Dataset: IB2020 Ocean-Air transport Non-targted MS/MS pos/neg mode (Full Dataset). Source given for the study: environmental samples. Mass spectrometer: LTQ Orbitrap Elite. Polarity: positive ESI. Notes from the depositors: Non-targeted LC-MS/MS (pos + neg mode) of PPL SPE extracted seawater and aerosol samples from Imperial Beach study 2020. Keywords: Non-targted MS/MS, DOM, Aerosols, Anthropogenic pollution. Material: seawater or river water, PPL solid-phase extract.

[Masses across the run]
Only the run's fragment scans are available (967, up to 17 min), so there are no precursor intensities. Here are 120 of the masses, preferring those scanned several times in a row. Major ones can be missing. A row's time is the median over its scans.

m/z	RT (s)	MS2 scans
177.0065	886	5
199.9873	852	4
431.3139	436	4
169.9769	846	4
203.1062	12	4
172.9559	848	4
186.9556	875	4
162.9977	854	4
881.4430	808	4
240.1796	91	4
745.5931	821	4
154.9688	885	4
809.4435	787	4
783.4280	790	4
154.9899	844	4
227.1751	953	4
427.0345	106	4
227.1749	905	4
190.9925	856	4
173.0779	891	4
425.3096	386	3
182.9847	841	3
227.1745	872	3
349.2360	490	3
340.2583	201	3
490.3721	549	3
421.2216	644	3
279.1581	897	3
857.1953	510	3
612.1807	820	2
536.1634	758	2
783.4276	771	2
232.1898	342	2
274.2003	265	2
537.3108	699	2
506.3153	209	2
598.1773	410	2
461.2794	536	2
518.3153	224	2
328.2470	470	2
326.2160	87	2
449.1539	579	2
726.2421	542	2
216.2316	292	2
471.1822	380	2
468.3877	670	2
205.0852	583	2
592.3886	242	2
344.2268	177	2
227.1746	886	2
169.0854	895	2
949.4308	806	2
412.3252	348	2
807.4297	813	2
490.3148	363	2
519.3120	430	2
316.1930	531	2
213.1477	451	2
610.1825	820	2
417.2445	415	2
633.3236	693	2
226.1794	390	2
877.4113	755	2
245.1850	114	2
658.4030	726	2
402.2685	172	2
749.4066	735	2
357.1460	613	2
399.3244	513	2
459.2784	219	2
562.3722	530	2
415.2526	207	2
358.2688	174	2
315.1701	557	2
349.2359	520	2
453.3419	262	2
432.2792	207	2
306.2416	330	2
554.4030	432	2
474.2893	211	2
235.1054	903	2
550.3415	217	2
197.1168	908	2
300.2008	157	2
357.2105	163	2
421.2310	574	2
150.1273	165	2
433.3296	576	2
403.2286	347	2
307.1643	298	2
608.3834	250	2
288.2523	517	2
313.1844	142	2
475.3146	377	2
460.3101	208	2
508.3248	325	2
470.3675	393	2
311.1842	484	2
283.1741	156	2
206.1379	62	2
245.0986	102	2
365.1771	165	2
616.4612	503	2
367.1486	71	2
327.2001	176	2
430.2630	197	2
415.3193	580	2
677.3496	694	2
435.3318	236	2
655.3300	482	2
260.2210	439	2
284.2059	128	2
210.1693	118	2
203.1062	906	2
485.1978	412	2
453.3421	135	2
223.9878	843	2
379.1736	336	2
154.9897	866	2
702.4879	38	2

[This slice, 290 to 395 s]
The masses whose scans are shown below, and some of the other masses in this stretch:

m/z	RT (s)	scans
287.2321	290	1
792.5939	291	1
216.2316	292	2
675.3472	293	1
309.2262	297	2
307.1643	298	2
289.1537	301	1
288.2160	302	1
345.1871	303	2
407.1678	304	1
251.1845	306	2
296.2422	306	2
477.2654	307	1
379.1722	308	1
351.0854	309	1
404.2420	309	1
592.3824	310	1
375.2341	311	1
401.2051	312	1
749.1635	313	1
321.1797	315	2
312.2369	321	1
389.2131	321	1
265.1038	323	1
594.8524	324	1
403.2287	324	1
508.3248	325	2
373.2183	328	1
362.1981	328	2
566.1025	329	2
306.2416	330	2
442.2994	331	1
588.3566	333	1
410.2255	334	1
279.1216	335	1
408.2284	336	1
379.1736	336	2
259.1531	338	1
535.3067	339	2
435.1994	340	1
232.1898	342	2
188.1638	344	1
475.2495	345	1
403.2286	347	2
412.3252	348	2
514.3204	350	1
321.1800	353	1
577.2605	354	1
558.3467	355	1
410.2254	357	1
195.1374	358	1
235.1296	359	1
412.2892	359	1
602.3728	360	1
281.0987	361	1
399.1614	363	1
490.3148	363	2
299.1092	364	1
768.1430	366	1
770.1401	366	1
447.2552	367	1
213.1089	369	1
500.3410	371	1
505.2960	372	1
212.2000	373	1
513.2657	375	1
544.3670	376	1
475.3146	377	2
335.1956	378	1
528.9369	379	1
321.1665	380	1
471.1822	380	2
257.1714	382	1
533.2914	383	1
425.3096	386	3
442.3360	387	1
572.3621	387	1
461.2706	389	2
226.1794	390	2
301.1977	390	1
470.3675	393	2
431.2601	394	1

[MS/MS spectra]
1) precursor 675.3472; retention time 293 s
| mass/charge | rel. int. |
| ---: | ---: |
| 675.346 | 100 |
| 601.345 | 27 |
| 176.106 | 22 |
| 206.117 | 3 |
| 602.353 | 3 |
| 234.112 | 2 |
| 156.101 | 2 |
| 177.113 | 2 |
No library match. Formula: undetermined. Mass differences fit C2H2O3 to 601.345. Fragments with one fitting formula: 156.101 C8H14NO2+.

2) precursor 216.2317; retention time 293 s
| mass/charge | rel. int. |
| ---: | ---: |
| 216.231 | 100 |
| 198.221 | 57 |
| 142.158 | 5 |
Tentatively the lipid SPB 13:0;O (C13H29NO, [M+H]+). (p = 0.58).
Fragment ions: 142.158: C9H20N+ loss of C4H10O; 198.221: C13H28N+ loss of H2O; 216.231: C13H30NO+ (precursor)

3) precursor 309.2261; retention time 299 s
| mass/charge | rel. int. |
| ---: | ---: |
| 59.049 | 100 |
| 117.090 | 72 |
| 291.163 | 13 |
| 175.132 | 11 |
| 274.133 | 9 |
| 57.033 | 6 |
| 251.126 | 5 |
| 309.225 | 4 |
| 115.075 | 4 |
C15H33O6+; most likely C15H32O6 as [M+H]+. No structure assigned. (p = 0.97). Class: Organooxygen compounds.
Fragment ions: 57.033: C3H5O+; 59.049: C3H7O+; 115.075: C6H11O2+; 117.090: C6H13O2+ loss of C9H20O4; 175.132: C9H19O3+ loss of C6H14O3; 309.225: C15H33O6+ (precursor)

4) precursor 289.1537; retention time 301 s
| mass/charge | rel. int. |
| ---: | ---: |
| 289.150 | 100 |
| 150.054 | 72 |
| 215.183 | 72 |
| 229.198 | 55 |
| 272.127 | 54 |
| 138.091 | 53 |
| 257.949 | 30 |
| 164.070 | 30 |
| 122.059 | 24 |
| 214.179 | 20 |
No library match. Formula: undetermined. Mass differences fit NH3 to 272.127. Fragments with one fitting formula: 138.091 C8H12NO+, 122.059 C7H8NO+.

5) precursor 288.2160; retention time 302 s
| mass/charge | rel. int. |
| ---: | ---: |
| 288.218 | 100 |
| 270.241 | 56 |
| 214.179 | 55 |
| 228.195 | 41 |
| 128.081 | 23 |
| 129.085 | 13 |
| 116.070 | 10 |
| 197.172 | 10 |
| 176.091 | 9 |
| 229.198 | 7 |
Ion formula C15H30NO4+; adduct and structure open. A better scan would help confirm this. (p = 0.97).
Fragment ions: 116.070: C5H10NO2+ loss of C10H20O2; 176.091: C7H14NO4+ loss of C8H16; 214.179: C12H24NO2+ loss of C3H6O2; 228.195: C13H26NO2+ loss of C2H4O2; 288.218: C15H30NO4+ (precursor)

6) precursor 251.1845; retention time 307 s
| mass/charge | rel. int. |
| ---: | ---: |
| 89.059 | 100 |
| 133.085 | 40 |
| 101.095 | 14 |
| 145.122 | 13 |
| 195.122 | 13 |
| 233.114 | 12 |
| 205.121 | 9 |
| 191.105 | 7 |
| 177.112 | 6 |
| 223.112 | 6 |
Level 3: C12H26O5 | [M+H]+ | Tetraethyleneglycol monobutyl ether or isomer | CCCCOCCOCCOCCOCCO.
Fragment ions: 89.059: C4H9O2+ loss of C8H18O3; 101.095: C6H13O+ loss of C6H14O4; 133.085: C6H13O3+ loss of C6H14O2; 145.122: C8H17O2+ loss of C4H10O3; 177.112: C8H17O4+ loss of C4H10O; 195.122: C8H19O5+ loss of C4H8

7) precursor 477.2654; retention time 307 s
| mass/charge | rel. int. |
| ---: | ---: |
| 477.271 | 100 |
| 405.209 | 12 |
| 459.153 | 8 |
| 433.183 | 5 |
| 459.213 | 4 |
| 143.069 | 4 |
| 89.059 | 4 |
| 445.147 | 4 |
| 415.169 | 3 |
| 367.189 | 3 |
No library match. Formula: undetermined. Fragments with one fitting formula: 143.069 C7H11O3+, 89.059 C4H9O2+.

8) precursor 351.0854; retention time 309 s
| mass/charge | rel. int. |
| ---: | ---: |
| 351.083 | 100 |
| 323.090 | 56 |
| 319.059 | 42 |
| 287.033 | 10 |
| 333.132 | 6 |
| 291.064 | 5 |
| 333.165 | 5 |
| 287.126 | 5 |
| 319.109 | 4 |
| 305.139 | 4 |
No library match. Ranked ion formulas (unconfirmed): C20H15O6+ 0.87; C12H21N2O6P2+ 0.09. If right, neutral C20H14O6, [M+H]+. If C20H15O6+: assigned ions: 323.090 C19H15O5+, 319.059 C19H11O5+, 291.064 C18H11O4+. Mass differences fit CO to 323.090, CH4O to 319.059.

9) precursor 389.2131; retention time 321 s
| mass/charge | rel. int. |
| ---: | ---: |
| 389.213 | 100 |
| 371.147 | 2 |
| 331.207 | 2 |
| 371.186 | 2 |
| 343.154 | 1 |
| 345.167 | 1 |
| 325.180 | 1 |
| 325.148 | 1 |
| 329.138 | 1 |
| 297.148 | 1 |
Best ion formula, uncertain: C17H34NaO8+. A better scan would help confirm this.

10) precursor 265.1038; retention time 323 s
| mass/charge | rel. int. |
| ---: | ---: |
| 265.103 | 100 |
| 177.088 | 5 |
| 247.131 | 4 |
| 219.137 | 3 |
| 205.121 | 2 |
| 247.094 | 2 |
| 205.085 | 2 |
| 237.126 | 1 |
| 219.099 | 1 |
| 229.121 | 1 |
Ion formula C12H18NaO5+; adduct and structure open. This ion alone may not settle the call.

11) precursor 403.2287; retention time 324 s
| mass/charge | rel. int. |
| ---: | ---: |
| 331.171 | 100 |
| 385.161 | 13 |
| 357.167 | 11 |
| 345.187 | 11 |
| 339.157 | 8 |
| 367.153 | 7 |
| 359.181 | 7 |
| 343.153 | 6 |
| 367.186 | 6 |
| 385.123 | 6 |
C18H36NaO8+; most likely C18H36O8 as [M+Na]+. No structure assigned. This ion alone may not settle the call. (p = 0.90).
Fragment ions: 331.171: C14H28NaO7+ loss of C4H8O; 345.187: C15H30NaO7+ loss of C3H6O

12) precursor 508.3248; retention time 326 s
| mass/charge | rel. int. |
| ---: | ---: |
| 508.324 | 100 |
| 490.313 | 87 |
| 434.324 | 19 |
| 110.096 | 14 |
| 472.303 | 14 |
Ion formula C28H46NO7+; adduct and structure open. (p = 1.00).
Fragment ions: 110.096: C7H12N+; 434.324: C26H44NO4+ loss of C2H2O3; 472.303: C28H42NO5+ loss of 2 H2O; 490.313: C28H44NO6+ loss of H2O; 508.324: C28H46NO7+ (precursor)

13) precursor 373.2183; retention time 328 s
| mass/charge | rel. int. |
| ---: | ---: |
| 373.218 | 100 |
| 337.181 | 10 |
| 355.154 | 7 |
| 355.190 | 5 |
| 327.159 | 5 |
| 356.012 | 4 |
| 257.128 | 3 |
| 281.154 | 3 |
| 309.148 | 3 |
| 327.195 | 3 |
Reads as calcium adduct ion (CaC17H37N2O2S+). (p = 0.64)

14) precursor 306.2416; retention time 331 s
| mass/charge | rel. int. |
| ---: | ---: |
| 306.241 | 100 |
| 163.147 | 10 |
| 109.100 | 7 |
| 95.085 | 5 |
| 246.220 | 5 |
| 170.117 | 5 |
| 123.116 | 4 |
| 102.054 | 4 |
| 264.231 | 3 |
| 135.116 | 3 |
Ion formula C19H32NO2+; adduct and structure open. (p = 0.99).
Fragment ions: 95.085: C7H11+; 102.054: C4H8NO2+; 109.100: C8H13+ loss of C11H19NO2; 123.116: C9H15+ loss of C10H17NO2; 135.116: C10H15+ loss of C9H17NO2; 163.147: C12H19+ loss of C7H13NO2; 170.117: C9H16NO2+ loss of C10H16; 246.220: C17H28N+ loss of C2H4O2; 264.231: C17H30NO+ loss of C2H2O; 306.241: C19H32NO2+ (precursor)

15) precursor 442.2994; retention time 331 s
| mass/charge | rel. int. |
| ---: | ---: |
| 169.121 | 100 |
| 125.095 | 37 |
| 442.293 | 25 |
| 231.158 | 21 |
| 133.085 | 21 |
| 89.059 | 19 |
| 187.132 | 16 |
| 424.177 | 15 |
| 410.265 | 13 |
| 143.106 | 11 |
C20H44NO9+; most likely C20H40O9 as [M+NH4]+. No structure assigned. (p = 0.94).
Fragment ions: 89.059: C4H9O2+; 125.095: C8H13O+; 133.085: C6H13O3+; 143.106: C8H15O2+; 169.121: C10H17O2+; 187.132: C10H19O3+; 231.158: C12H23O4+

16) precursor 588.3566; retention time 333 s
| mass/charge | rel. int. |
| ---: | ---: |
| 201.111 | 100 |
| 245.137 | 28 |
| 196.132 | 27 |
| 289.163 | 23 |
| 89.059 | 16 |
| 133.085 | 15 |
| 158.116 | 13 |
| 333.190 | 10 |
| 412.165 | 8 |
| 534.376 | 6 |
Ion formula C26H54NO13+; adduct and structure open. (p = 0.96).
Fragment ions: 89.059: C4H9O2+; 133.085: C6H13O3+; 158.116: C8H16NO2+; 196.132: C11H18NO2+; 201.111: C10H17O4+; 245.137: C12H21O5+; 289.163: C14H25O6+

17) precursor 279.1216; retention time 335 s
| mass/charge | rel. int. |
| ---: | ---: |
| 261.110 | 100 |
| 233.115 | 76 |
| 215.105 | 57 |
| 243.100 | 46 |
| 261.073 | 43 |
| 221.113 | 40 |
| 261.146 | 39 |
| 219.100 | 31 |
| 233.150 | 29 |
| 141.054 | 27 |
Ion formula C15H19O5+; adduct and structure open. (p = 1.00).
Fragment ions: 141.054: C7H9O3+ loss of C8H10O2; 215.105: C14H15O2+ loss of CH2O2 + H2O; 219.100: C13H15O3+ loss of C2H4O2; 233.115: C14H17O3+ loss of CH2O2; 243.100: C15H15O3+ loss of 2 H2O; 261.110: C15H17O4+ loss of H2O

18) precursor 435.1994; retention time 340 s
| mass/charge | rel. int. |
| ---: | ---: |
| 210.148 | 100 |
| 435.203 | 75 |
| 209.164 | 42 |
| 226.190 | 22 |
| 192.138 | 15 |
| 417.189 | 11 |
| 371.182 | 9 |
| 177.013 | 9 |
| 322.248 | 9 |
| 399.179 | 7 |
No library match. Formula: undetermined. Mass differences fit H2O to 417.189.

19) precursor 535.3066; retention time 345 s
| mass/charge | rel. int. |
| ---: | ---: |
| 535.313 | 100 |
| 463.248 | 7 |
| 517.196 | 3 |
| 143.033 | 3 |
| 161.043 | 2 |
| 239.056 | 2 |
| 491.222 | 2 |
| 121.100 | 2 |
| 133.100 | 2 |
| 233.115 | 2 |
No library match. Formula: undetermined. Fragments with one fitting formula: 161.043 C6H9O5+, 143.033 C6H7O4+.

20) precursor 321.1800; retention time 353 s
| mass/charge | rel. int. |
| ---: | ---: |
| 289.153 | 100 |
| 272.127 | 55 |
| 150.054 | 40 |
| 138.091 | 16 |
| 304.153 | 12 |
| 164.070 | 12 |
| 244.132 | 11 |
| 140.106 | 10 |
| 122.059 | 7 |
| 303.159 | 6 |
Ion formula C17H25N2O4+; adduct and structure open. (p = 0.99).
Fragment ions: 122.059: C7H8NO+ loss of C10H17NO3; 138.091: C8H12NO+ loss of C9H13NO3; 140.106: C8H14NO+ loss of C9H11NO3; 150.054: C8H8NO2+ loss of C9H17NO2; 164.070: C9H10NO2+ loss of C8H15NO2; 244.132: C15H18NO2+ loss of C2H7NO2; 272.127: C16H18NO3+; 289.153: C16H21N2O3+ loss of CH4O; 304.153: C17H22NO4+ loss of NH3

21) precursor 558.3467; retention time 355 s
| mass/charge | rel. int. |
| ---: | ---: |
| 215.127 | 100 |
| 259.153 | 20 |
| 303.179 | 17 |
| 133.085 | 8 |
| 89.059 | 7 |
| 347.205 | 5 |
C25H52NO12+; most likely C25H48O12 as [M+NH4]+. No structure assigned. (p = 0.99).
Possible structures for C25H48O12 [M+NH4]+ (probability): O=C(O)CCCCCCCC(=O)OCCOCCOCCOCCOCCOCCOCCOCCO (in silico) (0.13); O=C(CCCCCCCC(=O)OCCOCCOCCOCCO)OCCOCCOCCOCCO (in silico) (0.09); none of these (0.78)
Fragment ions: 89.059: C4H9O2+; 133.085: C6H13O3+; 215.127: C11H19O4+; 259.153: C13H23O5+; 303.179: C15H27O6+

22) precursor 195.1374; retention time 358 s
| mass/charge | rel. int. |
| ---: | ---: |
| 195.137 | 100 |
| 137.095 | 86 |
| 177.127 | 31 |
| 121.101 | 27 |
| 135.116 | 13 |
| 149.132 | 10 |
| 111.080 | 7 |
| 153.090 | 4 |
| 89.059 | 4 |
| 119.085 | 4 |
Ion formula C12H19O2+; adduct and structure open. (p = 1.00).
Fragment ions: 111.080: C7H11O+ loss of C5H8O; 119.085: C9H11+ loss of C3H8O2; 121.101: C9H13+ loss of C3H6O2; 135.116: C10H15+ loss of C2H4O2; 137.095: C9H13O+ loss of C3H6O; 149.132: C11H17+ loss of CH2O2; 153.090: C9H13O2+ loss of C3H6; 177.127: C12H17O+ loss of H2O; 195.137: C12H19O2+ (precursor)

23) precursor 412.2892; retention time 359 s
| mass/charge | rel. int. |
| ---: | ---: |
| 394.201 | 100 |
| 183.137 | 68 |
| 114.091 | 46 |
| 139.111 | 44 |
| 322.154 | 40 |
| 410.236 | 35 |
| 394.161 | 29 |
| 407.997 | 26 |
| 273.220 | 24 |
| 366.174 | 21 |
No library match. Formula: undetermined. Fragments with one fitting formula: 139.111 C9H15O+, 114.091 C6H12NO+.

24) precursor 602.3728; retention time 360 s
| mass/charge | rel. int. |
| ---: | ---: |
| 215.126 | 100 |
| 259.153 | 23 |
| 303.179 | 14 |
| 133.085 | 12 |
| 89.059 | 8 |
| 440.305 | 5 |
C27H56NO13+; most likely C27H52O13 as [M+NH4]+. No structure assigned. (p = 0.93).
Possible structures for C27H52O13 [M+NH4]+ (probability): O=C(O)CCCCCCCC(=O)OCCOCCOCCOCCOCCOCCOCCOCCOCCO (in silico) (0.15); O=C(CCCCCCCC(=O)OCCOCCOCCOCCOCCO)OCCOCCOCCOCCO (in silico) (0.07); none of these (0.78)
Fragment ions: 89.059: C4H9O2+; 133.085: C6H13O3+; 215.126: C11H19O4+; 259.153: C13H23O5+; 303.179: C15H27O6+

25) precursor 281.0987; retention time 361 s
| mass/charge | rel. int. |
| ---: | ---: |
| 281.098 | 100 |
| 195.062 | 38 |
C12H18NaO6+; most likely C12H18O6 as [M+Na]+. No structure assigned. (p = 0.79).
Possible structures for C12H18O6 [M+Na]+ (probability): 4,8,12-trimethyl-1,5,9-trioxacyclododecane-2,6,10-trione, CC1CC(=O)OC(C)CC(=O)OC(C)CC(=O)O1 (0.20); CC(=O)C1(C)CC2(O)OC(C)(C(C)=O)OC2(C)O1 (0.09); 3,8,12-trimethyl-1,5,9-trioxacyclododecane-2,6,10-trione, CC1CC(=O)OCC(C)C(=O)OC(C)CC(=O)O1 (0.05); none of these (0.66)
Fragment ions: 195.062: C8H12NaO4+ loss of C4H6O2; 281.098: C12H18NaO6+ (precursor)

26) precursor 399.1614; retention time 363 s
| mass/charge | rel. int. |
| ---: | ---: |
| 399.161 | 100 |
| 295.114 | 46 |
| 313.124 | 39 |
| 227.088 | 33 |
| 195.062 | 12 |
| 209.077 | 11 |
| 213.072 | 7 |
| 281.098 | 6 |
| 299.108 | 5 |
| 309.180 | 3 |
C17H28NaO9+; most likely C17H28O9 as [M+Na]+. No structure assigned. (p = 0.98). Class: Carboxylic acids and derivatives.
Fragment ions: 195.062: C8H12NaO4+; 209.077: C9H14NaO4+ loss of C8H14O5; 213.072: C8H14NaO5+ loss of C9H14O4; 227.088: C9H16NaO5+ loss of C8H12O4; 281.098: C12H18NaO6+ loss of C5H10O3; 295.114: C13H20NaO6+ loss of C4H8O3; 299.108: C12H20NaO7+ loss of C5H8O2; 313.124: C13H22NaO7+ loss of C4H6O2; 399.161: C17H28NaO9+ (precursor)

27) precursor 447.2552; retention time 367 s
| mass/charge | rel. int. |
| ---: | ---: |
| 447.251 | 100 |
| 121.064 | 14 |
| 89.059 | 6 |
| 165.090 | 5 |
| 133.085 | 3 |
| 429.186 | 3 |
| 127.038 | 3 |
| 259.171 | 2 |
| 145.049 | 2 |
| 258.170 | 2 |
C20H40NaO9+; most likely C20H40O9 as [M+Na]+. No structure assigned. This ion alone may not settle the call. (p = 0.86).
Fragment ions: 89.059: C4H9O2+; 121.064: C8H9O+; 127.038: C6H7O3+; 133.085: C6H13O3+; 145.049: C6H9O4+; 165.090: C10H13O2+; 447.251: C20H40NaO9+ (precursor)

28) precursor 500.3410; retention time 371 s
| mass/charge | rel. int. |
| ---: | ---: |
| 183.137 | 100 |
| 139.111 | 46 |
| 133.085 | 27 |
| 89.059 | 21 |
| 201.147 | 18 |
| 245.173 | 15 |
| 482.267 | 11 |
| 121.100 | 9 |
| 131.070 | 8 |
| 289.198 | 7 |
C23H50NO10+; most likely C23H46O10 as [M+NH4]+. No structure assigned. (p = 0.96).
Fragment ions: 89.059: C4H9O2+; 121.100: C9H13+; 131.070: C6H11O3+; 133.085: C6H13O3+; 139.111: C9H15O+; 183.137: C11H19O2+; 201.147: C11H21O3+; 245.173: C13H25O4+

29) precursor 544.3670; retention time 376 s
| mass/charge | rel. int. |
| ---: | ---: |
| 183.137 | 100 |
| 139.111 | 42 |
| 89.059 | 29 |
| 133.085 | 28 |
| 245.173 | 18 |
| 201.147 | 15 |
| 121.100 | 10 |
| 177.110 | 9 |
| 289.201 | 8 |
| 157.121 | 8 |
C25H54NO11+; most likely C25H50O11 as [M+NH4]+. No structure assigned. (p = 0.97).
Fragment ions: 89.059: C4H9O2+; 121.100: C9H13+; 133.085: C6H13O3+; 139.111: C9H15O+; 157.121: C9H17O2+; 177.110: C8H17O4+; 183.137: C11H19O2+; 201.147: C11H21O3+; 245.173: C13H25O4+

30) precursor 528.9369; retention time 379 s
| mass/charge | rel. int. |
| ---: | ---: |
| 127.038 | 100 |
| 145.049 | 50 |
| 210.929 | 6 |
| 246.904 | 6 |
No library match. Formula: undetermined. Fragments with one fitting formula: 145.049 C6H9O4+, 127.038 C6H7O3+.

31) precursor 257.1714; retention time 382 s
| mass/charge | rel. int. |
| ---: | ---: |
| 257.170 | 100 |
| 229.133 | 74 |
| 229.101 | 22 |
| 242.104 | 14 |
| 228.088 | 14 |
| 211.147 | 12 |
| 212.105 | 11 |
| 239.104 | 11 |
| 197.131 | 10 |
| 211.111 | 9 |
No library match. Formula: undetermined.

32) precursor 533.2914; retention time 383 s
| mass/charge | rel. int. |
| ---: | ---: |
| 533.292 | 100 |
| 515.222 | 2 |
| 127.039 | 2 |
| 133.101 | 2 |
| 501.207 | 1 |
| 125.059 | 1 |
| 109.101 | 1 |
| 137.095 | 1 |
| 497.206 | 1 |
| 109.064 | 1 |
Best ion formula, uncertain: C24H46NaO11+. This ion alone may not settle the call. (p = 0.70).
Fragment ions: 109.064: C7H9O+; 109.101: C8H13+; 125.059: C7H9O2+; 127.039: C6H7O3+; 133.101: C10H13+; 137.095: C9H13O+; 533.292: C24H46NaO11+ (precursor)

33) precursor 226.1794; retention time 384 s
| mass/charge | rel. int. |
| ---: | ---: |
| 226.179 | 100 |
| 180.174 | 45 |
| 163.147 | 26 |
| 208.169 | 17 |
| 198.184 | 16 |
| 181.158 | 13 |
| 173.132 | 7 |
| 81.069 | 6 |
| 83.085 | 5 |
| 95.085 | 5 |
Ion formula C13H24NO2+; adduct and structure open. (p = 0.99).
Fragment ions: 81.069: C6H9+ loss of C7H15NO2; 83.085: C6H11+ loss of C7H13NO2; 95.085: C7H11+ loss of C6H13NO2; 163.147: C12H19+ loss of CH5NO2; 173.132: C13H17+ loss of 2 H2O + NH3; 180.174: C12H22N+ loss of CH2O2; 181.158: C12H21O+ loss of CH3NO; 198.184: C12H24NO+ loss of CO; 208.169: C13H22NO+ loss of H2O; 226.179: C13H24NO2+ (precursor)

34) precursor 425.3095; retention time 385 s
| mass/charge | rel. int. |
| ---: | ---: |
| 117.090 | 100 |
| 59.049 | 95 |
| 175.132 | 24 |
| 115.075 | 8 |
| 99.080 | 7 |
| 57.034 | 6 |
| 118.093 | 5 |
C21H44O8, seen as [M+H]+. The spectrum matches PPG (7), CC(O)COC(C)COC(C)COC(C)COC(C)COC(C)COC(C)CO (MSI level 2).
Fragment ions: 57.034: C3H5O+; 59.049: C3H7O+; 99.080: C6H11O+; 117.090: C6H13O2+; 175.132: C9H19O3+

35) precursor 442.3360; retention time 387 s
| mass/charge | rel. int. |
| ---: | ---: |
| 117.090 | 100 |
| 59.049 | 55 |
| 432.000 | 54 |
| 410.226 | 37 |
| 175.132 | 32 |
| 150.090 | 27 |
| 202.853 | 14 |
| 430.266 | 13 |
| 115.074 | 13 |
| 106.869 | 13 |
Elutes with scan 34, and the two masses fit one molecule, C21H44O8, as [M+H]+ there and [M+NH4]+ here. So this ion is probably C21H48NO8+.
Fragment ions: 59.049: C3H7O+; 115.074: C6H11O2+; 117.090: C6H13O2+; 150.090: C9H12NO+; 175.132: C9H19O3+

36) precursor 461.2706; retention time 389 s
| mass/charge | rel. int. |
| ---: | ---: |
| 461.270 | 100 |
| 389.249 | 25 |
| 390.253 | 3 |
C21H42NaO9+; most likely C21H42O9 as [M+Na]+. No structure assigned. (p = 0.98).
Possible structures for C21H42O9 [M+Na]+ (probability): CCCCCCOCCOCCOCCOCCOCCOCCOCCC(=O)O (0.47); CC(O)COC(C)COC(C)COC(C)COC(C)COC(C)COCCC(=O)O (0.06); CC(O)COC(C)COC(C)COC(C)COC(C)COC(C)COC(C)C(=O)O (in silico) (0.03); none of these (0.44)
Fragment ions: 389.249: C18H38NaO7+ loss of C3H4O2; 461.270: C21H42NaO9+ (precursor)

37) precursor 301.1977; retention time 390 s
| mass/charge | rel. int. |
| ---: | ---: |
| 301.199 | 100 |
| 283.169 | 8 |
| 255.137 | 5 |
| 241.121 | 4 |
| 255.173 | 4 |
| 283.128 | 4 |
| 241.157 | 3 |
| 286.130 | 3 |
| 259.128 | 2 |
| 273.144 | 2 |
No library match. Formula: undetermined.

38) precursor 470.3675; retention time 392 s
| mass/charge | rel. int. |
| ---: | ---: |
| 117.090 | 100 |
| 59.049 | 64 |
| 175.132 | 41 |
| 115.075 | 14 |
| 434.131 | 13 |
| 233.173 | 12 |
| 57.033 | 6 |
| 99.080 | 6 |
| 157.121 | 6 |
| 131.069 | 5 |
C23H52NO8+; most likely C23H48O8 as [M+NH4]+. No structure assigned. (p = 0.95). Class: Organooxygen compounds.
Possible structures for C23H48O8 [M+NH4]+ (probability): CCOCC(C)OCC(C)OCC(C)OCC(C)OCC(C)OCC(C)OCC(C)O (0.19); CCOC(C)COC(C)COC(C)COC(C)COC(C)COC(C)COC(C)CO (0.18); none of these (0.63)
Fragment ions: 57.033: C3H5O+; 59.049: C3H7O+; 99.080: C6H11O+; 115.075: C6H11O2+; 117.090: C6H13O2+; 131.069: C6H11O3+; 157.121: C9H17O2+; 175.132: C9H19O3+; 233.173: C12H25O4+

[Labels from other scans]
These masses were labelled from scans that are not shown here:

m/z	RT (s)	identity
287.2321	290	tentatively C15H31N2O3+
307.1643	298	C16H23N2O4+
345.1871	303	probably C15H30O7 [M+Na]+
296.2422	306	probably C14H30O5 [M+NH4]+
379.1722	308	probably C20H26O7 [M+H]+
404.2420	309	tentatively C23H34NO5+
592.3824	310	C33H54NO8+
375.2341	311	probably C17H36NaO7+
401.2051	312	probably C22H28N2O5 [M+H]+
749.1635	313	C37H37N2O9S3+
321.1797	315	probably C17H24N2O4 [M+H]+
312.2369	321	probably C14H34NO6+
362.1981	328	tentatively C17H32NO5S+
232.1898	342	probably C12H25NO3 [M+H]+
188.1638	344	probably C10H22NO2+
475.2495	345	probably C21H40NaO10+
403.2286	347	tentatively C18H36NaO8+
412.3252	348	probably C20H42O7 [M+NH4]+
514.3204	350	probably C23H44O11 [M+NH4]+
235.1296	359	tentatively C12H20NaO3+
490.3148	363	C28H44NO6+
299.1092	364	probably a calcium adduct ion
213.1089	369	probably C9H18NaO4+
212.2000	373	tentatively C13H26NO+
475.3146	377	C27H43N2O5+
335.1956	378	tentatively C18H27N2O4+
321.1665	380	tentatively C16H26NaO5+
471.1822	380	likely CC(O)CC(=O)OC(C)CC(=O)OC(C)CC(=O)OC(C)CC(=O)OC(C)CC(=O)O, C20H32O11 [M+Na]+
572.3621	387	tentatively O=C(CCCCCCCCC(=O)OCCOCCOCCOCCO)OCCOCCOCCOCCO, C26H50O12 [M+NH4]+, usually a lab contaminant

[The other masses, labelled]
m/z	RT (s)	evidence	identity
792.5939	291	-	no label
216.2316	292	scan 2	tentatively SPB 13:0;O, C13H29NO [M+H]+
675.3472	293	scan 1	no label
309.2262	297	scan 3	probably C15H32O6 [M+H]+
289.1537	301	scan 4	no label
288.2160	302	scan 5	probably C15H30NO4+
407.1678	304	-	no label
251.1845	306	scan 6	tentatively Tetraethyleneglycol monobutyl ether or an isomer, C12H26O5 [M+H]+, usually a lab contaminant
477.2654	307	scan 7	no label
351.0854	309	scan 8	no label
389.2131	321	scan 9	tentatively C17H34NaO8+
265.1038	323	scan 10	probably C12H18NaO5+
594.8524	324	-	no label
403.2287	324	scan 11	probably C18H36O8 [M+Na]+
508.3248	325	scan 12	C28H46NO7+
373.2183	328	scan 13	probably a calcium adduct ion
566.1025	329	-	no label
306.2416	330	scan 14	C19H32NO2+
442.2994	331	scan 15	probably C20H40O9 [M+NH4]+
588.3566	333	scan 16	C26H54NO13+
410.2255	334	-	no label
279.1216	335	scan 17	C15H19O5+
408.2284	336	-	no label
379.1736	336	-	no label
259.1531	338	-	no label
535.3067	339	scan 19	no label
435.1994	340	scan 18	no label
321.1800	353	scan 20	C17H25N2O4+
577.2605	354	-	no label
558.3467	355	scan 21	probably C25H48O12 [M+NH4]+
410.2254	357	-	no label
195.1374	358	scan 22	C12H19O2+
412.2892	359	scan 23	no label
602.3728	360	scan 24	probably C27H52O13 [M+NH4]+
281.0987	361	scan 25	probably C12H18O6 [M+Na]+
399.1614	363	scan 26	probably C17H28O9 [M+Na]+
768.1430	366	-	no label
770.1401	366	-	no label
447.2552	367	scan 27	probably C20H40O9 [M+Na]+
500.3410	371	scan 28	probably C23H46O10 [M+NH4]+
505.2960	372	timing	probably [M+Na]+ of the molecule that gives 500.3410 (C23H46O10)
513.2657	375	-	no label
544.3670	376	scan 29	probably C25H50O11 [M+NH4]+
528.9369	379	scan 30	no label
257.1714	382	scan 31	no label
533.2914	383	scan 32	tentatively C24H46NaO11+
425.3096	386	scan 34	putatively PPG (7), C21H44O8 [M+H]+, usually a lab contaminant
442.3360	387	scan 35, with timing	probably [M+NH4]+ of the molecule that gives 425.3096 (putatively PPG (7)), usually a lab contaminant
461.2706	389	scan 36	probably C21H42O9 [M+Na]+, in a PEG-type series, so probably a contaminant
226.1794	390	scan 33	C13H24NO2+
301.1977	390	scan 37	no label
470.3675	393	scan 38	probably C23H48O8 [M+NH4]+
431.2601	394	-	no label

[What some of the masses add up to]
- At 371 s, 2 masses probably come from one molecule, C23H46O10: 500.3410 [M+NH4]+ and 505.2960 [M+Na]+.
- At 386 s, 2 masses probably come from one molecule, putatively PPG (7) (C21H44O8), usually a lab contaminant: 425.3096 [M+H]+ and 442.3360 [M+NH4]+.